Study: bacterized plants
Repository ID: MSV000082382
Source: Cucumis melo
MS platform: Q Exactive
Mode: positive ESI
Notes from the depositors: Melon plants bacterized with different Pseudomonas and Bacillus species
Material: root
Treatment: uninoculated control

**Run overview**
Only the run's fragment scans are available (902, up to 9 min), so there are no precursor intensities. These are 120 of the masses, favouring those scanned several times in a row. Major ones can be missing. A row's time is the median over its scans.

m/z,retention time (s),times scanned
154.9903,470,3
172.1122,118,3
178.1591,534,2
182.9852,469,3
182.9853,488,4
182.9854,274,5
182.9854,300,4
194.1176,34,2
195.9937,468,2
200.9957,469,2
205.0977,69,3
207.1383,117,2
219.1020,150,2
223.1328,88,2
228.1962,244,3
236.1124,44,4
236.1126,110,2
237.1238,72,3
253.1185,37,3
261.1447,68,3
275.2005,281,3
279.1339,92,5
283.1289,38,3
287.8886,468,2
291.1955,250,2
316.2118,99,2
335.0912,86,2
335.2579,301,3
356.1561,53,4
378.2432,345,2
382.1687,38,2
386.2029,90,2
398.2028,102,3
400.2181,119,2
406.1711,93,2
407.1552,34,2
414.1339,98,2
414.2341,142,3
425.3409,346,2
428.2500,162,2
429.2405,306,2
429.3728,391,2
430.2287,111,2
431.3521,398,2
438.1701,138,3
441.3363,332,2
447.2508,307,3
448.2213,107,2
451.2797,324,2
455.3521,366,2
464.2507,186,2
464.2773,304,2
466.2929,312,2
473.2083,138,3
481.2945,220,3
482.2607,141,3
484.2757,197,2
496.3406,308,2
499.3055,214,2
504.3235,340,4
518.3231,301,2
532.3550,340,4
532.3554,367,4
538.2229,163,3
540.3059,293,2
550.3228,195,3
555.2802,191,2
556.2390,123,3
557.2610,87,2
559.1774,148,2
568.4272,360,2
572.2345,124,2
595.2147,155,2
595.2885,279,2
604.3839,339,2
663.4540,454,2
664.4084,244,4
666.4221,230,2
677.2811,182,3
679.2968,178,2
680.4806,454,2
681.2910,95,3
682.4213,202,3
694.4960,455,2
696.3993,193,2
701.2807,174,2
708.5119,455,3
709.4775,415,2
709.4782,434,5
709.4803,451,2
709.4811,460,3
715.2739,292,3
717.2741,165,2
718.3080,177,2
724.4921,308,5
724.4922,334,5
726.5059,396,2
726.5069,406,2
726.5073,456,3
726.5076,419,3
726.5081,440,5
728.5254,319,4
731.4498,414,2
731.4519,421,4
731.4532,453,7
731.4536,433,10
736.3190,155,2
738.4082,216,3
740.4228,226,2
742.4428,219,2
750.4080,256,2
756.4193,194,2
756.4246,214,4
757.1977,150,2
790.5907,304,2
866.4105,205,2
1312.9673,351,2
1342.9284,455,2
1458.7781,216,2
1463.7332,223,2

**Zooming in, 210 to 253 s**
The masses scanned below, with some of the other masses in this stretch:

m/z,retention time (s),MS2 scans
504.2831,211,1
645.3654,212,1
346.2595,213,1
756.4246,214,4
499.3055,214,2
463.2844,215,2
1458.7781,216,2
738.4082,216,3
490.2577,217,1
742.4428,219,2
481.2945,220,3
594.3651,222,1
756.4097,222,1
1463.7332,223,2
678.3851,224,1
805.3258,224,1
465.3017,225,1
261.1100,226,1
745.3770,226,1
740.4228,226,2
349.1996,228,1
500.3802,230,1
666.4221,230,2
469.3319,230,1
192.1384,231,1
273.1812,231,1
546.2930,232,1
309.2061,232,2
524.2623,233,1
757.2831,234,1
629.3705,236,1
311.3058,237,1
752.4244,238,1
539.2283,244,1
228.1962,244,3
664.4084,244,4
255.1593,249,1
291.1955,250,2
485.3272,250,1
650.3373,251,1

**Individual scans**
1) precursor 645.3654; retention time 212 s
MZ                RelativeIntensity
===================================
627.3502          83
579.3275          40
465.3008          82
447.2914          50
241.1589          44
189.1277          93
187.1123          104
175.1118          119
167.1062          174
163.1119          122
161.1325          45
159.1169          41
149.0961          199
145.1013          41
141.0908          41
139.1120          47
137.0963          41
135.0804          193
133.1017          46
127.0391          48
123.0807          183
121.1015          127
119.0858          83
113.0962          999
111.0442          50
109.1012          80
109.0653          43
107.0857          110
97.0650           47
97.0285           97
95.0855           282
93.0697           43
Ion formula C36H53O10+; adduct and structure open.
Annotated peaks: 627.3502: C36H51O9+ (H2O lost); 465.3008: C30H41O4+ (C6H12O6 lost); 447.2914: C30H39O3+ (C6H14O7 lost); 241.1589: C17H21O+; 189.1277: C13H17O+; 187.1123: C13H15O+; 175.1118: C12H15O+; 167.1062: C10H15O2+; 163.1119: C11H15O+; 161.1325: C12H17+; 159.1169: C12H15+; 149.0961: C10H13O+; 145.1013: C11H13+; 141.0908: C8H13O2+; 139.1120: C9H15O+; 137.0963: C9H13O+; 135.0804: C9H11O+; 133.1017: C10H13+; 127.0391: C6H7O3+; 123.0807: C8H11O+; 121.1015: C9H13+; 119.0858: C9H11+; 113.0962: C7H13O+; 111.0442: C6H7O2+; 109.1012: C8H13+; 109.0653: C7H9O+; 107.0857: C8H11+; 97.0650: C6H9O+; 97.0285: C5H5O2+; 95.0855: C7H11+; 93.0697: C7H9+

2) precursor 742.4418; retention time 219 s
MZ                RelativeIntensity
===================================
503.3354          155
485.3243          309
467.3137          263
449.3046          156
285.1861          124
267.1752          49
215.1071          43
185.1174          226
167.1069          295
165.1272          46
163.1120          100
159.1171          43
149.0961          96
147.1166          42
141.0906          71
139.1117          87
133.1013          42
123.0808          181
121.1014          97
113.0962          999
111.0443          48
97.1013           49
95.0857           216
Level 3: related to the [M+NH4]+ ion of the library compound, CC(=O)OC1CC2(C)C3CC=C4C(CC(OC5OC(CO)C(O)C(O)C5O)C(O)C4(C)C)C3(C)CCC2(C)C1C(C)(O)C(=O)CCC(C)(C)O, with +O -H2 (+13.9793 Da). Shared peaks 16, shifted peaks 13. That gives C38H60O13 ([M+NH4]+). The link is tentative.
Annotated peaks: 285.1861: C19H25O2+; 215.1071: C14H15O2+; 185.1174: C10H17O3+; 167.1069: C10H15O2+; 159.1171: C12H15+; 149.0961: C10H13O+; 147.1166: C11H15+; 141.0906: C8H13O2+; 139.1117: C9H15O+; 133.1013: C10H13+; 123.0808: C8H11O+; 121.1014: C9H13+; 113.0962: C7H13O+; 97.1013: C7H13+; 95.0857: C7H11+

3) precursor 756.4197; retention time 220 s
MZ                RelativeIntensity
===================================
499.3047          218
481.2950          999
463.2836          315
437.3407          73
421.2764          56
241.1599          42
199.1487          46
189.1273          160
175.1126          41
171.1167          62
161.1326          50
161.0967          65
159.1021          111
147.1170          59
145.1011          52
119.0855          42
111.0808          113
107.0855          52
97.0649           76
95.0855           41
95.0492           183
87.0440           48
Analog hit: Cucurbitacin B 2-O-beta-D-glucoside | CC(=O)OC(C)(C)C=CC(=O)C(C)(O)C1C(O)CC2(C)C3CC=C4C(CC(OC5OC(CO)C(O)C(O)C5O)C(=O)C4(C)C)C3(C)C(=O)CC12C | [M+NH4]+ | delta +18.0106 | +H2O. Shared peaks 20, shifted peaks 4. That gives C38H62NO14+. The formula is firmer than the structure.
Annotated peaks: 499.3047: C30H43O6+; 241.1599: C17H21O+; 199.1487: C15H19+; 189.1273: C13H17O+; 175.1126: C12H15O+; 171.1167: C13H15+; 161.1326: C12H17+; 161.0967: C11H13O+; 147.1170: C11H15+; 145.1011: C11H13+; 119.0855: C9H11+; 111.0808: C7H11O+; 107.0855: C8H11+; 97.0649: C6H9O+; 95.0855: C7H11+; 95.0492: C6H7O+

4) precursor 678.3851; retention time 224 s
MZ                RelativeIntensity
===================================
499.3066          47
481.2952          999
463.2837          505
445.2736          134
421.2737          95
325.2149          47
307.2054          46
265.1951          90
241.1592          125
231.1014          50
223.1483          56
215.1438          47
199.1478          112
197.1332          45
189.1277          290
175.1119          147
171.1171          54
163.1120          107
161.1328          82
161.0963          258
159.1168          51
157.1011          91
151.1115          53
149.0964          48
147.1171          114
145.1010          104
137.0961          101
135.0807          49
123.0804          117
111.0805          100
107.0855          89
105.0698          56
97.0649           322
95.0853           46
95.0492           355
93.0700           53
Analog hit: arvenin III | CC(C)(O)C=CC(=O)C(C)(O)C1C(O)CC2(C)C3CC=C4C(CC(OC5OC(CO)C(O)C(O)C5O)C(=O)C4(C)C)C3(C)C(=O)CC12C | [M+NH4]+ | delta -18.0106 | -H2O. (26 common, 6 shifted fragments) Ion formula C36H56NO11+. The scaffold is a hypothesis.
Annotated peaks: 499.3066: C30H43O6+ (C6H13NO5 lost); 481.2952: C30H41O5+ (C6H15NO6 lost); 325.2149: C22H29O2+; 307.2054: C22H27O+; 241.1592: C17H21O+; 223.1483: C17H19+; 199.1478: C15H19+; 189.1277: C13H17O+; 175.1119: C12H15O+; 171.1171: C13H15+; 161.0963: C11H13O+; 159.1168: C12H15+; 157.1011: C12H13+; 149.0964: C10H13O+; 147.1171: C11H15+; 145.1010: C11H13+; 137.0961: C9H13O+; 135.0807: C9H11O+; 123.0804: C8H11O+; 111.0805: C7H11O+; 107.0855: C8H11+; 105.0698: C8H9+; 97.0649: C6H9O+; 95.0853: C7H11+; 95.0492: C6H7O+; 93.0700: C7H9+

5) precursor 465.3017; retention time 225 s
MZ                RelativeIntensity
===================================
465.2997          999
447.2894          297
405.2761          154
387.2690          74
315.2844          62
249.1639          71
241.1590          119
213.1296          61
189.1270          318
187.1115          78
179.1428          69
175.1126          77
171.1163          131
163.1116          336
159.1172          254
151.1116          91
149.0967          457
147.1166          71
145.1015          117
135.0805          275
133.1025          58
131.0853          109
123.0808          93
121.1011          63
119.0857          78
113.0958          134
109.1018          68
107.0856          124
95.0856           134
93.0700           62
Best ion formula, uncertain: C30H41O4+.
Annotated peaks: 465.2997: C30H41O4+ (precursor); 447.2894: C30H39O3+ (H2O lost); 387.2690: C28H35O+ (C2H6O3 lost); 249.1639: C19H21+; 241.1590: C17H21O+; 189.1270: C13H17O+; 187.1115: C13H15O+; 179.1428: C12H19O+; 175.1126: C12H15O+; 171.1163: C13H15+; 163.1116: C11H15O+; 159.1172: C12H15+; 151.1116: C10H15O+; 149.0967: C10H13O+; 147.1166: C11H15+; 145.1015: C11H13+; 135.0805: C9H11O+; 131.0853: C10H11+; 123.0808: C8H11O+; 121.1011: C9H13+; 119.0857: C9H11+; 113.0958: C7H13O+; 109.1018: C8H13+; 107.0856: C8H11+; 95.0856: C7H11+; 93.0700: C7H9+

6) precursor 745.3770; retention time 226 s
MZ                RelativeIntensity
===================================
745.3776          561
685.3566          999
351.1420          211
[M+Na]+ of C38H58O13; probably Arvenin II, CC(=O)OC(C)(C)CCC(=O)C(C)(O)C1C(O)CC2(C)C3CC=C4C(CC(OC5OC(CO)C(O)C(O)C5O)C(=O)C4(C)C)C3(C)C(=O)CC12C or a near isomer. Class: Steroids and steroid derivatives.
Annotated peaks: 745.3776: C38H58NaO13+ (precursor); 685.3566: C36H54NaO11+ (C2H4O2 lost)
Structure candidates for C38H58O13 [M+Na]+, most likely first: Arvenin II, CC(=O)OC(C)(C)CCC(=O)C(C)(O)C1C(O)CC2(C)C3CC=C4C(CC(OC5OC(CO)C(O)C(O)C5O)C(=O)C4(C)C)C3(C)C(=O)CC12C 0.45; something else 0.55

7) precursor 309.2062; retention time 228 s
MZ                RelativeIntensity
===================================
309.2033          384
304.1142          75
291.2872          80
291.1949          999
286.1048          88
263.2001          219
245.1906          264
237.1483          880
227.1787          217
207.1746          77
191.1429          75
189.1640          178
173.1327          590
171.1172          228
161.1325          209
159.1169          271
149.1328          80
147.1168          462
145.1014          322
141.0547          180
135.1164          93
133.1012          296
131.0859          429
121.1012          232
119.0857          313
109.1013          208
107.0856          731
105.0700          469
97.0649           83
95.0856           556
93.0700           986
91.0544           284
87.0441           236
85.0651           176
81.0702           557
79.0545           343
Ion formula C18H29O4+; adduct and structure open.
Annotated peaks: 309.2033: C18H29O4+ (precursor); 291.1949: C18H27O3+ (H2O lost); 263.2001: C17H27O2+ (CH2O2 lost); 245.1906: C17H25O+ (CH2O2 + H2O lost); 237.1483: C14H21O3+ (C4H8O lost); 227.1787: C17H23+; 207.1746: C14H23O+ (C4H6O3 lost); 191.1429: C13H19O+ (C5H10O3 lost); 189.1640: C14H21+ (C4H8O4 lost); 173.1327: C13H17+ (C5H12O4 lost); 161.1325: C12H17+ (C6H12O4 lost); 159.1169: C12H15+ (C6H14O4 lost); 149.1328: C11H17+ (C7H12O4 lost); 147.1168: C11H15+ (C7H14O4 lost); 145.1014: C11H13+ (C7H16O4 lost); 141.0547: C7H9O3+ (C11H20O lost); 135.1164: C10H15+ (C8H14O4 lost); 133.1012: C10H13+ (C8H16O4 lost); 131.0859: C10H11+ (C8H18O4 lost); 121.1012: C9H13+ (C9H16O4 lost); 119.0857: C9H11+ (C9H18O4 lost); 109.1013: C8H13+; 107.0856: C8H11+; 105.0700: C8H9+; 97.0649: C6H9O+; 95.0856: C7H11+; 93.0700: C7H9+; 91.0544: C7H7+; 87.0441: C4H7O2+; 85.0651: C5H9O+; 81.0702: C6H9+; 79.0545: C6H7+

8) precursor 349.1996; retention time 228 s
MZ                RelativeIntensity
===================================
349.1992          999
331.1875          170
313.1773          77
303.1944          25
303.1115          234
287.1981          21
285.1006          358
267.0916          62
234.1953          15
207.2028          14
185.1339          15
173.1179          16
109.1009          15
Best ion formula, uncertain: C20H29O5+. Possibly formed in the source.

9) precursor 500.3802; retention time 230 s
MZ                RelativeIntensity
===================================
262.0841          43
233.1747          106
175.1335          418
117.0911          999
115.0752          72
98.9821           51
Likely PPG (8), CC(O)COC(C)COC(C)COC(C)COC(C)COC(C)COC(C)COC(C)CO (C24H50O9, [M+NH4]+). Class: Organooxygen compounds.
Annotated peaks: 233.1747: C12H25O4+; 175.1335: C9H19O3+; 117.0911: C6H13O2+; 115.0752: C6H11O2+
Structure candidates for C24H50O9 [M+NH4]+, most likely first: PPG (8), CC(O)COC(C)COC(C)COC(C)COC(C)COC(C)COC(C)COC(C)CO 0.76; OCCCOCCCOCCCOCCCOCCCOCCCOCCCOCCCO 0.05; CC(O)COC(C)COC(C)COC(C)COCC(C)OCC(C)OCC(C)OCC(C)O 0.04; something else 0.15

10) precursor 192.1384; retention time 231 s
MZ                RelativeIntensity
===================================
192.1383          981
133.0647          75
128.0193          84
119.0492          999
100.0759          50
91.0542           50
Ion formula C12H18NO+; adduct and structure open.
Annotated peaks: 192.1383: C12H18NO+ (precursor); 133.0647: C9H9O+ (C3H9N lost); 119.0492: C8H7O+ (C4H11N lost); 100.0759: C5H10NO+ (C7H8 lost); 91.0542: C7H7+ (C5H11NO lost)

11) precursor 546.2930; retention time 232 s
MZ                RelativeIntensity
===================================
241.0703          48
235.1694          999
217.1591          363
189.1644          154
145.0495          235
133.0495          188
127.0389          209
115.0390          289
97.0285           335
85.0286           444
Ion C26H44NO11+, likely [M+NH4]+ of C26H40O11; structure open. Class: Prenol lipids.
Annotated peaks: 241.0703: C11H13O6+; 235.1694: C15H23O2+; 217.1591: C15H21O+; 189.1644: C14H21+; 145.0495: C6H9O4+; 133.0495: C5H9O4+; 127.0389: C6H7O3+; 115.0390: C5H7O3+; 97.0285: C5H5O2+; 85.0286: C4H5O2+

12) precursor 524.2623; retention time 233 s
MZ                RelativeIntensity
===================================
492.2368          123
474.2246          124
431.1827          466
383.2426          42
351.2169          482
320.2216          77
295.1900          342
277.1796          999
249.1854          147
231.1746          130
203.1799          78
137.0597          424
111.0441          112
Ranked ion formulas (unconfirmed): C23H43NO10P+, score 0.29. Mass differences fit CH4O to 492.2368.

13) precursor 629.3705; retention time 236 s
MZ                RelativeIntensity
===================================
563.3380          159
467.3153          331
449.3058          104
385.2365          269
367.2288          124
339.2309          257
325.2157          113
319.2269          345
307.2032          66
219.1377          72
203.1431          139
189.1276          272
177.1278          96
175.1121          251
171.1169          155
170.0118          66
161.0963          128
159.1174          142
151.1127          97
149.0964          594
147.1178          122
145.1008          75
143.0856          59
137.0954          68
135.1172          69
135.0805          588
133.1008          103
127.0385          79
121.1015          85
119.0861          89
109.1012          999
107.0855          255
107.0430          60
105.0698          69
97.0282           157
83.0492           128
Best ion formula, uncertain: C36H53O9+.
Annotated peaks: 563.3380: C35H47O6+; 467.3153: C30H43O4+ (C6H10O5 lost); 449.3058: C30H41O3+ (C6H12O6 lost); 385.2365: C24H33O4+; 367.2288: C24H31O3+; 339.2309: C23H31O2+; 325.2157: C22H29O2+; 319.2269: C20H31O3+; 219.1377: C14H19O2+; 203.1431: C14H19O+; 189.1276: C13H17O+; 177.1278: C12H17O+; 175.1121: C12H15O+; 171.1169: C13H15+; 161.0963: C11H13O+; 159.1174: C12H15+; 151.1127: C10H15O+; 149.0964: C10H13O+; 147.1178: C11H15+; 145.1008: C11H13+; 143.0856: C11H11+; 137.0954: C9H13O+; 135.1172: C10H15+; 135.0805: C9H11O+; 133.1008: C10H13+; 127.0385: C6H7O3+; 121.1015: C9H13+; 119.0861: C9H11+; 109.1012: C8H13+; 107.0855: C8H11+; 105.0698: C8H9+; 97.0282: C5H5O2+; 83.0492: C5H7O+

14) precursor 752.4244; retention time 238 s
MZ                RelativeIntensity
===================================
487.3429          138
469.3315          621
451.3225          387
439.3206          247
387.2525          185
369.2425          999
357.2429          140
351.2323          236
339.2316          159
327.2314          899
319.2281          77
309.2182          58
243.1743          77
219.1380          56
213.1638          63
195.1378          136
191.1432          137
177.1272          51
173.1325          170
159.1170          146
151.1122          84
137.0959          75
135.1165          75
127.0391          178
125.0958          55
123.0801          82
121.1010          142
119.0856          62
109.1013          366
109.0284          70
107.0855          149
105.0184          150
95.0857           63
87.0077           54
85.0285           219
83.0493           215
Best ion formula, uncertain: C39H62NO13+. A better scan would help confirm this.
Annotated peaks: 487.3429: C30H47O5+; 469.3315: C30H45O4+; 451.3225: C30H43O3+; 439.3206: C29H43O3+; 387.2525: C24H35O4+; 369.2425: C24H33O3+; 357.2429: C23H33O3+; 351.2323: C24H31O2+; 339.2316: C23H31O2+; 327.2314: C22H31O2+; 319.2281: C20H31O3+; 243.1743: C17H23O+; 219.1380: C14H19O2+; 213.1638: C16H21+; 195.1378: C12H19O2+; 191.1432: C13H19O+; 177.1272: C12H17O+; 173.1325: C13H17+; 159.1170: C12H15+; 151.1122: C10H15O+; 137.0959: C9H13O+; 135.1165: C10H15+; 127.0391: C6H7O3+; 125.0958: C8H13O+; 123.0801: C8H11O+; 121.1010: C9H13+; 119.0856: C9H11+; 109.1013: C8H13+; 109.0284: C6H5O2+; 107.0855: C8H11+; 105.0184: C3H5O4+; 95.0857: C7H11+; 87.0077: C3H3O3+; 85.0285: C4H5O2+; 83.0493: C5H7O+

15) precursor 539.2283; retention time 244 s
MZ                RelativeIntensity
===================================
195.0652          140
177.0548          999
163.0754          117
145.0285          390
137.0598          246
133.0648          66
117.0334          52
Likely Hanultarin, COc1cc(C=CC(=O)OCC(Cc2ccc(O)c(OC)c2)C(CO)Cc2ccc(O)c(OC)c2)ccc1O (C30H34O9, [M+H]+). Class: Dibenzylbutane lignans.
Annotated peaks: 195.0652: C10H11O4+; 177.0548: C10H9O3+ feruloyl acylium; 163.0754: C10H11O2+; 145.0285: C9H5O2+; 137.0598: C8H9O2+; 133.0648: C9H9O+; 117.0334: C8H5O+
Structure candidates for C30H34O9 [M+H]+, most likely first: Hanultarin, COc1cc(C=CC(=O)OCC(Cc2ccc(O)c(OC)c2)C(CO)Cc2ccc(O)c(OC)c2)ccc1O 0.75; something else 0.25

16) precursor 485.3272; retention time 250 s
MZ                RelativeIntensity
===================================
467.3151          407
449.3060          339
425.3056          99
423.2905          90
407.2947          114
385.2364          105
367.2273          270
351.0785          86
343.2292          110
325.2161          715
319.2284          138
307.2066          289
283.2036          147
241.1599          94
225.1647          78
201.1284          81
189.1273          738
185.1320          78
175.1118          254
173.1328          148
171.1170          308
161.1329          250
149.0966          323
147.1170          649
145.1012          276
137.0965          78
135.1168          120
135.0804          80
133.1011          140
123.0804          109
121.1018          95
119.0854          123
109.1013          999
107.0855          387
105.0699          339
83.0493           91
Ion formula C30H45O5+; adduct and structure open. Class: Steroids and steroid derivatives.
Annotated peaks: 467.3151: C30H43O4+ (H2O lost); 449.3060: C30H41O3+ (2 H2O lost); 425.3056: C28H41O3+ (C2H4O2 lost); 423.2905: C28H39O3+ (C2H6O2 lost); 407.2947: C28H39O2+ (C2H6O3 lost); 385.2364: C24H33O4+ (C6H12O lost); 367.2273: C24H31O3+ (C6H14O2 lost); 325.2161: C22H29O2+ (C8H16O3 lost); 319.2284: C20H31O3+ (C10H14O2 lost); 307.2066: C22H27O+ (C8H18O4 lost); 241.1599: C17H21O+; 225.1647: C17H21+; 201.1284: C14H17O+; 189.1273: C13H17O+; 185.1320: C14H17+; 175.1118: C12H15O+; 173.1328: C13H17+; 171.1170: C13H15+; 161.1329: C12H17+; 149.0966: C10H13O+; 147.1170: C11H15+; 145.1012: C11H13+; 137.0965: C9H13O+; 135.1168: C10H15+; 135.0804: C9H11O+; 133.1011: C10H13+; 123.0804: C8H11O+; 121.1018: C9H13+; 119.0854: C9H11+; 109.1013: C8H13+; 107.0855: C8H11+; 105.0699: C8H9+; 83.0493: C5H7O+

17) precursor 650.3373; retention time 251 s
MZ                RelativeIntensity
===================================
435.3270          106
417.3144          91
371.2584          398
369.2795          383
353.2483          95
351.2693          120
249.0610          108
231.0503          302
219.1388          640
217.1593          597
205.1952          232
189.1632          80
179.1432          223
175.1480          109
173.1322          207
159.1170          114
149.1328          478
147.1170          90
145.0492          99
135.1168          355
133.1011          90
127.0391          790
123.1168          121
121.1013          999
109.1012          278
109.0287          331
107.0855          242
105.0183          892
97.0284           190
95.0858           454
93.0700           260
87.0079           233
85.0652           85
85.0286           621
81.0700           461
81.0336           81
Ion C30H52NO14+, likely [M+NH4]+ of C30H48O14; structure open.
Annotated peaks: 353.2483: C24H33O2+; 351.2693: C25H35O+; 249.0610: C9H13O8+; 231.0503: C9H11O7+; 219.1388: C14H19O2+; 217.1593: C15H21O+; 205.1952: C15H25+; 189.1632: C14H21+; 179.1432: C12H19O+; 175.1480: C13H19+; 173.1322: C13H17+; 159.1170: C12H15+; 149.1328: C11H17+; 147.1170: C11H15+; 145.0492: C6H9O4+; 135.1168: C10H15+; 133.1011: C10H13+; 127.0391: C6H7O3+; 123.1168: C9H15+; 121.1013: C9H13+; 109.1012: C8H13+; 109.0287: C6H5O2+; 107.0855: C8H11+; 105.0183: C3H5O4+; 97.0284: C5H5O2+; 95.0858: C7H11+; 93.0700: C7H9+; 87.0079: C3H3O3+; 85.0652: C5H9O+; 85.0286: C4H5O2+; 81.0700: C6H9+; 81.0336: C5H5O+

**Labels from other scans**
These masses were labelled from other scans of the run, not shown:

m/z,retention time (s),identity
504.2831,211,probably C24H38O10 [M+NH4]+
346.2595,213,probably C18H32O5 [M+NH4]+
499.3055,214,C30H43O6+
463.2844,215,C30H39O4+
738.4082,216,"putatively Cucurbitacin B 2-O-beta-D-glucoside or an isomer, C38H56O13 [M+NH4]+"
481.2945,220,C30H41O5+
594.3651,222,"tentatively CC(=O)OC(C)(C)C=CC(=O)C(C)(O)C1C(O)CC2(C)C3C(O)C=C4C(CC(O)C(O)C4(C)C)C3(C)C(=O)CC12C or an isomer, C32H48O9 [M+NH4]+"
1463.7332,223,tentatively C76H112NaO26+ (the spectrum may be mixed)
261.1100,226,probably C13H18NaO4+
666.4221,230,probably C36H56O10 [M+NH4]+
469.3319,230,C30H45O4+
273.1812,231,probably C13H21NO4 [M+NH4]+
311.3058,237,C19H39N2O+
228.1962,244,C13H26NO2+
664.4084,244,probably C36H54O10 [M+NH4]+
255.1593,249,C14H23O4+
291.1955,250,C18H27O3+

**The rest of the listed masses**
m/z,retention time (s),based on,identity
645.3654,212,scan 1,C36H53O10+
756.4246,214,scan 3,C38H62NO14+
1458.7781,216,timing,probably [2M+NH4]+ of the molecule that gives 738.4082 (putatively Cucurbitacin B 2-O-beta-D-glucoside or an isomer)
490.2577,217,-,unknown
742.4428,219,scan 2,probably C38H60O13 [M+NH4]+
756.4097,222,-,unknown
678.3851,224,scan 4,C36H56NO11+
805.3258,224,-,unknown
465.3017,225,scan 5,tentatively C30H41O4+
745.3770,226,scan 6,"likely Arvenin II or an isomer, C38H58O13 [M+Na]+"
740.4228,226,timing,probably [M+NH4]+ of the molecule that gives 745.3770 (likely Arvenin II or an isomer)
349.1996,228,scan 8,tentatively C20H29O5+
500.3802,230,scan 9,"likely PPG (8), C24H50O9 [M+NH4]+, usually a lab contaminant"
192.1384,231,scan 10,C12H18NO+
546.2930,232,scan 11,probably C26H40O11 [M+NH4]+
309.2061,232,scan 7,C18H29O4+
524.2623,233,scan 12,unknown
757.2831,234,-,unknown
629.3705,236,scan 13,tentatively C36H53O9+
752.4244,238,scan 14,tentatively C39H62NO13+
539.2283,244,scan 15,"likely Hanultarin, C30H34O9 [M+H]+"
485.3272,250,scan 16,C30H45O5+
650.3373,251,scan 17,probably C30H48O14 [M+NH4]+

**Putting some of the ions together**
- At 216 s, 2 masses probably come from one molecule, putatively Cucurbitacin B 2-O-beta-D-glucoside or an isomer (C38H56O13): 738.4082 [M+NH4]+ and 1458.7781 [2M+NH4]+.
- At 226 s, 2 masses probably come from one molecule, likely Arvenin II or an isomer (C38H58O13): 745.3770 [M+Na]+ and 740.4228 [M+NH4]+.